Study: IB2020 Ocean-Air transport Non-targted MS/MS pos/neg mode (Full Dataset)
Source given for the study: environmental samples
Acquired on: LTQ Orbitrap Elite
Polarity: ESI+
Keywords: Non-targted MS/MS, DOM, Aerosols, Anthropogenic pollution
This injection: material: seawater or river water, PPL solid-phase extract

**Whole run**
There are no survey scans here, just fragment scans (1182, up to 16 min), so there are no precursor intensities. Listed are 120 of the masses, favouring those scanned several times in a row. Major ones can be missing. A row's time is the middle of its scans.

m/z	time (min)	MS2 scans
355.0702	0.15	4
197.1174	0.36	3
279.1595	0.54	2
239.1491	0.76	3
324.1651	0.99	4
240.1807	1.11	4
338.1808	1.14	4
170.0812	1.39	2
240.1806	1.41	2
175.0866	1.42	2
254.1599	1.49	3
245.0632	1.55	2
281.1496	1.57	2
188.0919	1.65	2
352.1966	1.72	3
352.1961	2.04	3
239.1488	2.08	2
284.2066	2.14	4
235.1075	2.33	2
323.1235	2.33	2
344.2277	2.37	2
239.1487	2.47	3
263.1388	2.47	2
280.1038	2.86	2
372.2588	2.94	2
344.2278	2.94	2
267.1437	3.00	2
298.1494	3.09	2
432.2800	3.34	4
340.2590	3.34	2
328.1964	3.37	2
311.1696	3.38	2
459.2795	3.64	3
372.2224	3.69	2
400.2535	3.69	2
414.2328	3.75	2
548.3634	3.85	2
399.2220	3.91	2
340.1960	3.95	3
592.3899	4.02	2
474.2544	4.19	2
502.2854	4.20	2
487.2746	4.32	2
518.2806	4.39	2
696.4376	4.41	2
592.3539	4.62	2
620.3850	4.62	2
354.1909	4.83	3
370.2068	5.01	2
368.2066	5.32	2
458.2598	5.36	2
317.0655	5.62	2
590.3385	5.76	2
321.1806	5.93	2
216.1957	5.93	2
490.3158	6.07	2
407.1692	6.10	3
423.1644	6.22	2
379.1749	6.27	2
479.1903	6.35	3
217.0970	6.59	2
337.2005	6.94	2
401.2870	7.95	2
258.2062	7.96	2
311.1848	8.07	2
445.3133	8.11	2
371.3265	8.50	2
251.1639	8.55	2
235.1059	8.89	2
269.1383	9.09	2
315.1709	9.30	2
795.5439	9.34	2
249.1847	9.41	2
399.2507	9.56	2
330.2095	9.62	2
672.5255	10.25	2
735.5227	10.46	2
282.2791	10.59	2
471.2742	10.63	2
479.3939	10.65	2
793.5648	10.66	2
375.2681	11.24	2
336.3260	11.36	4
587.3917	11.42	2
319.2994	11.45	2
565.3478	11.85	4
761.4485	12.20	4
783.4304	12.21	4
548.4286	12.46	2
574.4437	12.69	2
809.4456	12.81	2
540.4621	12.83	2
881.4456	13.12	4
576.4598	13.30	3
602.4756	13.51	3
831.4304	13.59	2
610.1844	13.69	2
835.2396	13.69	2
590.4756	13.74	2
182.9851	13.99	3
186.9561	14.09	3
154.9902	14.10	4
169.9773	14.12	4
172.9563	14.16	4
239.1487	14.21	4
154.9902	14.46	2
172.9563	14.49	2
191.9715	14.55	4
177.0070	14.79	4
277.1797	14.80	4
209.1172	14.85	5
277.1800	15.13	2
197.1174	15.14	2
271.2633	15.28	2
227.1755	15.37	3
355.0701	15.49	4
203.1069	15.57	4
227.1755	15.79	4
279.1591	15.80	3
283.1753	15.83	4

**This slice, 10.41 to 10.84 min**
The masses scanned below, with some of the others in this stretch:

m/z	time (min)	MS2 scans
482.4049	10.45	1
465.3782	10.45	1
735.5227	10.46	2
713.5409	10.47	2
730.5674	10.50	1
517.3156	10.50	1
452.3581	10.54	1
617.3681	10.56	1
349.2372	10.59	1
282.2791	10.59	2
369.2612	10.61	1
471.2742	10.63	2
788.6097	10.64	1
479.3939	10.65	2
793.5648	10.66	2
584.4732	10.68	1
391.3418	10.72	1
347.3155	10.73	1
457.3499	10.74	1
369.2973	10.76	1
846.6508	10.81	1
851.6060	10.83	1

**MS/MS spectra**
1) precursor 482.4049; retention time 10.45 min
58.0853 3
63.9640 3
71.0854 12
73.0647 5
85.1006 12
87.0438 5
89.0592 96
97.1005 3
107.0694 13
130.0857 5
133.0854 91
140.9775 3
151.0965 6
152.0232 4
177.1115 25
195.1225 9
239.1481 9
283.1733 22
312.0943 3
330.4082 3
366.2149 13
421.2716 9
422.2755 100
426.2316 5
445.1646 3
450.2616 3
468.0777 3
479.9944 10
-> Likely formula C25H52O7 ([M+NH4]+, ion C25H56NO7+). A better scan would help confirm this.
Ranked candidates for C25H52O7 [M+NH4]+:
- CCCCCCCCCCCCCOCCOCCOCCOCCOCCOCCO: 22%
- CCCCCCCCCCCC(C)OCCOCCOCCOCCOCCOCCO (in silico): 6%
- other: 72%
Assigned peaks:
- 283.1733: C12H27O7+
- 239.1481: C10H23O6+
- 195.1225: C8H19O5+
- 151.0965: C6H15O4+
- 107.0694: C4H11O3+
- 87.0438: C4H7O2+
- 85.1006: C6H13+
- 73.0647: C4H9O+
- 71.0854: C5H11+

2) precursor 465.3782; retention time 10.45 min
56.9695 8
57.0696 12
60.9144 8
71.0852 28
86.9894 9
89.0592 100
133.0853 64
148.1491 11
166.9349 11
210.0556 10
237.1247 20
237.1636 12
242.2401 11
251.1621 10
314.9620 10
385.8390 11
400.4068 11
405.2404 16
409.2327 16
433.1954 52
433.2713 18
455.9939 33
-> [M+H]+ of C25H52O7; a weak lead is CCCCCCCCCCCCCOCCOCCOCCOCCOCCOCCO or something close to it.

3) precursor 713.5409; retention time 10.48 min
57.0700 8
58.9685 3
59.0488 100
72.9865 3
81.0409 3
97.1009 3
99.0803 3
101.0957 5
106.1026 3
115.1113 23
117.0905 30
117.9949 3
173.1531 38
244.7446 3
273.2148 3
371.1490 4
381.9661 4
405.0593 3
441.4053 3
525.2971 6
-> Likely formula C37H76O12 ([M+H]+, ion C37H77O12+).
Ranked candidates for C37H76O12 [M+H]+:
- CCCCOC(C)COC(C)COC(C)COC(C)COC(C)COC(C)COC(C)COC(C)COC(C)COC(C)COC(C)CO: 24%
- CCCCOCC(C)OCC(C)OCC(C)OCC(C)OCC(C)OCC(C)OCC(C)OCC(C)OCC(C)OCC(C)OCC(C)O: 19%
- other: 57%
Assigned peaks:
- 173.1531: C10H21O2+
- 117.0905: C6H13O2+
- 115.1113: C7H15O+
- 101.0957: C6H13O+
- 59.0488: C3H7O+
- 57.0700: C4H9+

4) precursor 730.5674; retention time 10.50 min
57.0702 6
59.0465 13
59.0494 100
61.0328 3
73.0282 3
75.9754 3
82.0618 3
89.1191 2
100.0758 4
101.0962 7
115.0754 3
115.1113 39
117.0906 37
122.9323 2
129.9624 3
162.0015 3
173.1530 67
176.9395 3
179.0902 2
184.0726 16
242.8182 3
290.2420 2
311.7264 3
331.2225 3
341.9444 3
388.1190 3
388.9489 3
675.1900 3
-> Comes out with scan 3, and together they fit one molecule, C37H76O12, as [M+H]+ there and [M+NH4]+ here. So this ion is probably C37H80NO12+.
Ranked candidates for C37H76O12 [M+NH4]+:
- CCCCOCC(C)OCC(C)OCC(C)OCC(C)OCC(C)OCC(C)OCC(C)OCC(C)OCC(C)OCC(C)OCC(C)O: 34%
- CCCCOC(C)COC(C)COC(C)COC(C)COC(C)COC(C)COC(C)COC(C)COC(C)COC(C)COC(C)CO: 23%
- CCCCOCCCOCCCOCCCOCCCOCCCOCCCOCCCOCCCOCCCOCCCOCCCO: 4%
- other: 39%
Assigned peaks:
- 173.1530: C10H21O2+
- 117.0906: C6H13O2+
- 115.1113: C7H15O+
- 101.0962: C6H13O+
- 59.0494: C3H7O+
- 57.0702: C4H9+

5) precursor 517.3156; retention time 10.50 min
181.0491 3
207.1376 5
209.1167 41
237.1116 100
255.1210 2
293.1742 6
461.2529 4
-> Likely formula C30H44O7 ([M+H]+, ion C30H45O7+).
Assigned peaks:
- 293.1742: C17H25O4+
- 237.1116: C13H17O4+
- 209.1167: C12H17O3+
- 207.1376: C13H19O2+

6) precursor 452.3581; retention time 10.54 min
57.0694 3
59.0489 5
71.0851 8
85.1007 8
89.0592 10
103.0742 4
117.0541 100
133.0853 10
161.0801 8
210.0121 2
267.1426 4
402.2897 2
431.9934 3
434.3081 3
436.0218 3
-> [M+NH4]+ of C23H46O7; a weak lead is CCCCCCCCCCCCOCCOCCOCCOCCOCC(=O)OC or something close to it.
Assigned peaks:
- 267.1426: C11H23O7+
- 161.0801: C7H13O4+
- 133.0853: C6H13O3+
- 117.0541: C5H9O3+
- 89.0592: C4H9O2+
- 85.1007: C6H13+
- 71.0851: C5H11+
- 59.0489: C3H7O+

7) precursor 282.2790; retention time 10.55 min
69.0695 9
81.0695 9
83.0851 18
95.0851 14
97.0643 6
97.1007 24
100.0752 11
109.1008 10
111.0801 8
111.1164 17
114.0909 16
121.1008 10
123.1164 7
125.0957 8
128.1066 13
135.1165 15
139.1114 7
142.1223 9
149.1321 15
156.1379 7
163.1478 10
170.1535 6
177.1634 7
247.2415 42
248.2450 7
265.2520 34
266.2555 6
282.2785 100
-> Tentatively the lipid FA 18:1 amide (C18H35NO, [M+H]+).
Assigned peaks:
- 282.2785: C18H36NO+ precursor
- 265.2520: C18H33O+ loss of NH3
- 247.2415: C18H31+ loss of H2O + NH3
- 170.1535: C10H20NO+
- 156.1379: C9H18NO+
- 149.1321: C11H17+
- 142.1223: C8H16NO+
- 139.1114: C9H15O+
- 135.1165: C10H15+
- 128.1066: C7H14NO+
- 125.0957: C8H13O+
- 123.1164: C9H15+
- 121.1008: C9H13+
- 114.0909: C6H12NO+
- 111.1164: C8H15+
- 111.0801: C7H11O+
- 109.1008: C8H13+
- 100.0752: C5H10NO+
- 97.1007: C7H13+
- 97.0643: C6H9O+
- 95.0851: C7H11+
- 83.0851: C6H11+
- 81.0695: C6H9+
- 69.0695: C5H9+

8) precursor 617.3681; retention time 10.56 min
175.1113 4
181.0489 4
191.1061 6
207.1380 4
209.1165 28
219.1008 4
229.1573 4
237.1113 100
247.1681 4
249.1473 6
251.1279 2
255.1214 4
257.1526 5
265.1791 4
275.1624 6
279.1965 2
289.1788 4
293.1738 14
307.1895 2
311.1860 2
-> Tentative composition C35H53O9+.
Ranked candidates for C35H52O9 [M+H]+:
- C=C1C=C(C)C(C)C(O)CC(=O)C(C)CC(=O)CC2CCC(O2)C(C=CC=C(C)C)OC(=O)CC2OC(CC2C)C(O)C1O: 15%
- other: 85%
Assigned peaks:
- 293.1738: C17H25O4+
- 289.1788: C18H25O3+
- 275.1624: C17H23O3+
- 257.1526: C17H21O2+
- 249.1473: C15H21O3+
- 237.1113: C13H17O4+
- 219.1008: C13H15O3+
- 209.1165: C12H17O3+
- 207.1380: C13H19O2+
- 191.1061: C12H15O2+
- 181.0489: C9H9O4+

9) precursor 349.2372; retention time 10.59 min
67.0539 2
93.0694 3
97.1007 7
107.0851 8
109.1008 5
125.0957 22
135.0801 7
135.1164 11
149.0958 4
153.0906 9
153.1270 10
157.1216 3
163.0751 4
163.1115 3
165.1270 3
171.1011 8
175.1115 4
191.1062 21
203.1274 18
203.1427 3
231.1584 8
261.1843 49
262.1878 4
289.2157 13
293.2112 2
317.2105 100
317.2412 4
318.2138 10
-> The ion is C21H33O4+.
Assigned peaks:
- 317.2105: C20H29O3+ loss of CH4O
- 289.2157: C19H29O2+ loss of C2H4O2
- 261.1843: C17H25O2+ loss of C4H8O2
- 231.1584: C12H23O4+
- 203.1274: C10H19O4+
- 191.1062: C12H15O2+
- 171.1011: C9H15O3+
- 153.1270: C10H17O+
- 153.0906: C9H13O2+
- 135.1164: C10H15+
- 135.0801: C9H11O+
- 125.0957: C8H13O+
- 109.1008: C8H13+
- 107.0851: C8H11+
- 97.1007: C7H13+

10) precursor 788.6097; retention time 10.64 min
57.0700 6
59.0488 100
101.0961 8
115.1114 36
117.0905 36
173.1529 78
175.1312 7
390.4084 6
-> Likely formula C40H82O13 ([M+NH4]+, ion C40H86NO13+).
Ranked candidates for C40H82O13 [M+NH4]+:
- CCCCOCC(C)OCC(C)OCC(C)OCC(C)OCC(C)OCC(C)OCC(C)OCC(C)OCC(C)OCC(C)OCC(C)OCC(C)O: 40%
- CCCCOC(C)COC(C)COC(C)COC(C)COC(C)COC(C)COC(C)COC(C)COC(C)COC(C)COC(C)COC(C)CO: 26%
- other: 34%
Assigned peaks:
- 390.4084: C27H52N+
- 175.1312: C9H19O3+
- 173.1529: C10H21O2+
- 117.0905: C6H13O2+
- 115.1114: C7H15O+
- 101.0961: C6H13O+
- 59.0488: C3H7O+
- 57.0700: C4H9+

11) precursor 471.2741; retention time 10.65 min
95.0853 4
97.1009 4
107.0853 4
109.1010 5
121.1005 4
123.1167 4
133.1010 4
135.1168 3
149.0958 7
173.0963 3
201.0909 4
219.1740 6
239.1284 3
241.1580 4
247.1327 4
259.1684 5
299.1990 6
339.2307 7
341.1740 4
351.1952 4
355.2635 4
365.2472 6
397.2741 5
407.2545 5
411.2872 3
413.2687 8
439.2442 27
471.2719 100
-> Likely formula C28H38O6 ([M+H]+, ion C28H39O6+).
Assigned peaks:
- 471.2719: C28H39O6+ precursor
- 341.1740: C21H25O4+
- 339.2307: C23H31O2+
- 299.1990: C20H27O2+
- 259.1684: C17H23O2+
- 247.1327: C15H19O3+
- 241.1580: C17H21O+
- 219.1740: C15H23O+
- 201.0909: C13H13O2+
- 173.0963: C12H13O+
- 149.0958: C10H13O+
- 135.1168: C10H15+
- 133.1010: C10H13+
- 123.1167: C9H15+
- 121.1005: C9H13+
- 109.1010: C8H13+
- 107.0853: C8H11+
- 97.1009: C7H13+
- 95.0853: C7H11+

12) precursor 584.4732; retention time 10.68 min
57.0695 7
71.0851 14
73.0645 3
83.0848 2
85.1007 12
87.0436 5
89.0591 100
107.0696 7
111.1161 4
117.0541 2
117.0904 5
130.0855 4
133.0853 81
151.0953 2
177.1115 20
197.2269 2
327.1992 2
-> [M+NH4]+ of C30H62O9; a weak lead is CCCCCCCCCCCCCCOCCOCCOCCOCCOCCOCCOCCOCCO or something close to it. Likely class: Organooxygen compounds.
Assigned peaks:
- 177.1115: C8H17O4+
- 133.0853: C6H13O3+
- 117.0904: C6H13O2+
- 107.0696: C4H11O3+
- 89.0591: C4H9O2+
- 87.0436: C4H7O2+
- 85.1007: C6H13+
- 71.0851: C5H11+
- 57.0695: C4H9+

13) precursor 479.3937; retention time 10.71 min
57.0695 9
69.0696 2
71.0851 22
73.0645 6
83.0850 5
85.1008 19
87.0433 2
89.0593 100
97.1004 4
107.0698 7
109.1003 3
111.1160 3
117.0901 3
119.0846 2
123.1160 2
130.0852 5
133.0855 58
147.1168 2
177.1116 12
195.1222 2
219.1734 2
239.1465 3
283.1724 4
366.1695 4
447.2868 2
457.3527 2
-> [M+H]+ of C26H54O7; a weak lead is 3,6,9,12,15,18-Hexaoxadotriacontan-1-ol, CCCCCCCCCCCCCCOCCOCCOCCOCCOCCOCCO or something close to it.
Assigned peaks:
- 107.0698: C4H11O3+
- 97.1004: C7H13+
- 85.1008: C6H13+
- 83.0850: C6H11+
- 73.0645: C4H9O+
- 71.0851: C5H11+
- 57.0695: C4H9+

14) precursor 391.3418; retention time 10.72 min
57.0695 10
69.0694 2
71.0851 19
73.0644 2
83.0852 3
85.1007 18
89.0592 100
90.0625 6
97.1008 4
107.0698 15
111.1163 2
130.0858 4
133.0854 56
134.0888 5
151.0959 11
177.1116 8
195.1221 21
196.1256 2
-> [M+H]+ of C22H46O5; a weak lead is 2-[2-[2-(2-tetradecoxyethoxy)ethoxy]ethoxy]ethanol, CCCCCCCCCCCCCCOCCOCCOCCOCCO or something close to it.
Assigned peaks:
- 195.1221: C8H19O5+
- 151.0959: C6H15O4+
- 107.0698: C4H11O3+
- 85.1007: C6H13+
- 71.0851: C5H11+
- 57.0695: C4H9+

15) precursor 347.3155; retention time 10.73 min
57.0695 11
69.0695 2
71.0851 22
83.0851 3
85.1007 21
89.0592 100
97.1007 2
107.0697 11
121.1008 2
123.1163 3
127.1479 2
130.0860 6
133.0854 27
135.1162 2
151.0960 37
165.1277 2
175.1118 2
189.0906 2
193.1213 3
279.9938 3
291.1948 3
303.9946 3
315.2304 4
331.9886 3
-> [M+H]+ of C20H42O4; a weak lead is 2-[2-(2-tetradecoxyethoxy)ethoxy]ethanol, CCCCCCCCCCCCCCOCCOCCOCCO or something close to it.
Assigned peaks:
- 151.0960: C6H15O4+
- 107.0697: C4H11O3+
- 85.1007: C6H13+
- 71.0851: C5H11+
- 57.0695: C4H9+

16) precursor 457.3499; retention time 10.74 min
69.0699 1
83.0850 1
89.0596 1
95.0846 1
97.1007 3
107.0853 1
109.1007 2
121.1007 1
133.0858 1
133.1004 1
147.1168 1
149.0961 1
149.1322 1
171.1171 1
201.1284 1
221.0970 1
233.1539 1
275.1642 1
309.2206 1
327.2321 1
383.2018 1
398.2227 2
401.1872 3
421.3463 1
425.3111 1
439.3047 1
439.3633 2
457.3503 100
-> The ion is C24H50NaO6+. Another ion of the same compound would help confirm this.

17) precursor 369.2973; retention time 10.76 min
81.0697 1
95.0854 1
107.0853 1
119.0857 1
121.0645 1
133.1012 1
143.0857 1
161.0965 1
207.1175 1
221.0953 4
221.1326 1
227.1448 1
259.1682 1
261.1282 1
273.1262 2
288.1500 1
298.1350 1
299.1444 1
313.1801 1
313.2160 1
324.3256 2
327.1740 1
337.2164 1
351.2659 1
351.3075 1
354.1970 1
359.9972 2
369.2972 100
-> Elutes with scan 15, and the two masses fit one molecule, C20H42O4, as [M+H]+ there and [M+Na]+ here. That would make the ion C20H42NaO4+.

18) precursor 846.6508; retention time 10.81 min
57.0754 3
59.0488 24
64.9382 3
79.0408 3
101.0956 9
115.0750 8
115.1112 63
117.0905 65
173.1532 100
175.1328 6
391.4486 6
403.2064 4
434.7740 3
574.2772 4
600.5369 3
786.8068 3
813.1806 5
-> Likely formula C43H88O14 ([M+NH4]+, ion C43H92NO14+). Likely class: Organooxygen compounds.
Ranked candidates for C43H88O14 [M+NH4]+:
- CCCCOCC(C)OCC(C)OCC(C)OCC(C)OCC(C)OCC(C)OCC(C)OCC(C)OCC(C)OCC(C)OCC(C)OCC(C)OCC(C)O (in silico): 17%
- CCCCOC(C)COC(C)COC(C)COC(C)COC(C)COC(C)COC(C)COC(C)COC(C)COC(C)COC(C)COC(C)COC(C)CO: 9%
- other: 74%
Assigned peaks:
- 175.1328: C9H19O3+
- 173.1532: C10H21O2+
- 117.0905: C6H13O2+
- 115.1112: C7H15O+
- 115.0750: C6H11O2+
- 101.0956: C6H13O+
- 59.0488: C3H7O+

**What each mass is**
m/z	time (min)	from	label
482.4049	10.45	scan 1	probably C25H52O7 [M+NH4]+
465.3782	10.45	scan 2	tentatively CCCCCCCCCCCCCOCCOCCOCCOCCOCCOCCO or an isomer, C25H52O7 [M+H]+, usually a lab contaminant
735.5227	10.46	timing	probably [M+Na]+ of the molecule that gives 713.5409 (C37H76O12)
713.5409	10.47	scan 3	probably C37H76O12 [M+H]+
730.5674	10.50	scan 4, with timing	probably [M+NH4]+ of the molecule that gives 713.5409 (C37H76O12)
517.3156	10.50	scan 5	probably C30H44O7 [M+H]+
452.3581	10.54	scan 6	tentatively CCCCCCCCCCCCOCCOCCOCCOCCOCC(=O)OC or an isomer, C23H46O7 [M+NH4]+, usually a lab contaminant
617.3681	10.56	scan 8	tentatively C35H53O9+
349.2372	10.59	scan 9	C21H33O4+
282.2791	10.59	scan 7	tentatively FA 18:1 amide, C18H35NO [M+H]+, usually a lab contaminant
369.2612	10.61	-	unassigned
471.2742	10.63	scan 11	probably C28H38O6 [M+H]+
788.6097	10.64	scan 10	probably C40H82O13 [M+NH4]+
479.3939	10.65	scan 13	tentatively 3,6,9,12,15,18-Hexaoxadotriacontan-1-ol or an isomer, C26H54O7 [M+H]+, usually a lab contaminant
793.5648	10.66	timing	probably [M+Na]+ of the molecule that gives 788.6097 (C40H82O13)
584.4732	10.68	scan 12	tentatively CCCCCCCCCCCCCCOCCOCCOCCOCCOCCOCCOCCOCCO or an isomer, C30H62O9 [M+NH4]+, usually a lab contaminant
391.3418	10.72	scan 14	tentatively 2-[2-[2-(2-tetradecoxyethoxy)ethoxy]ethoxy]ethanol or an isomer, C22H46O5 [M+H]+, usually a lab contaminant
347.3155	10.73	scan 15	tentatively 2-[2-(2-tetradecoxyethoxy)ethoxy]ethanol or an isomer, C20H42O4 [M+H]+, usually a lab contaminant
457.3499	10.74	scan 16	probably C24H50NaO6+
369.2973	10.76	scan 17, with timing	probably [M+Na]+ of the molecule that gives 347.3155 (tentatively 2-[2-(2-tetradecoxyethoxy)ethoxy]ethanol or an isomer), usually a lab contaminant
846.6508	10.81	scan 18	probably C43H88O14 [M+NH4]+
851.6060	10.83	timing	probably [M+Na]+ of the molecule that gives 846.6508 (C43H88O14)

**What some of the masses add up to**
- At 10.47 min, 3 masses probably come from one molecule, C37H76O12: 713.5409 [M+H]+, 735.5227 [M+Na]+ and 730.5674 [M+NH4]+.
- At 10.64 min, 2 masses probably come from one molecule, C40H82O13: 788.6097 [M+NH4]+ and 793.5648 [M+Na]+.
- At 10.73 min, 2 masses probably come from one molecule, tentatively 2-[2-(2-tetradecoxyethoxy)ethoxy]ethanol or an isomer (C20H42O4), usually a lab contaminant: 347.3155 [M+H]+ and 369.2973 [M+Na]+.
- At 10.81 min, 2 masses probably come from one molecule, C43H88O14: 846.6508 [M+NH4]+ and 851.6060 [M+Na]+.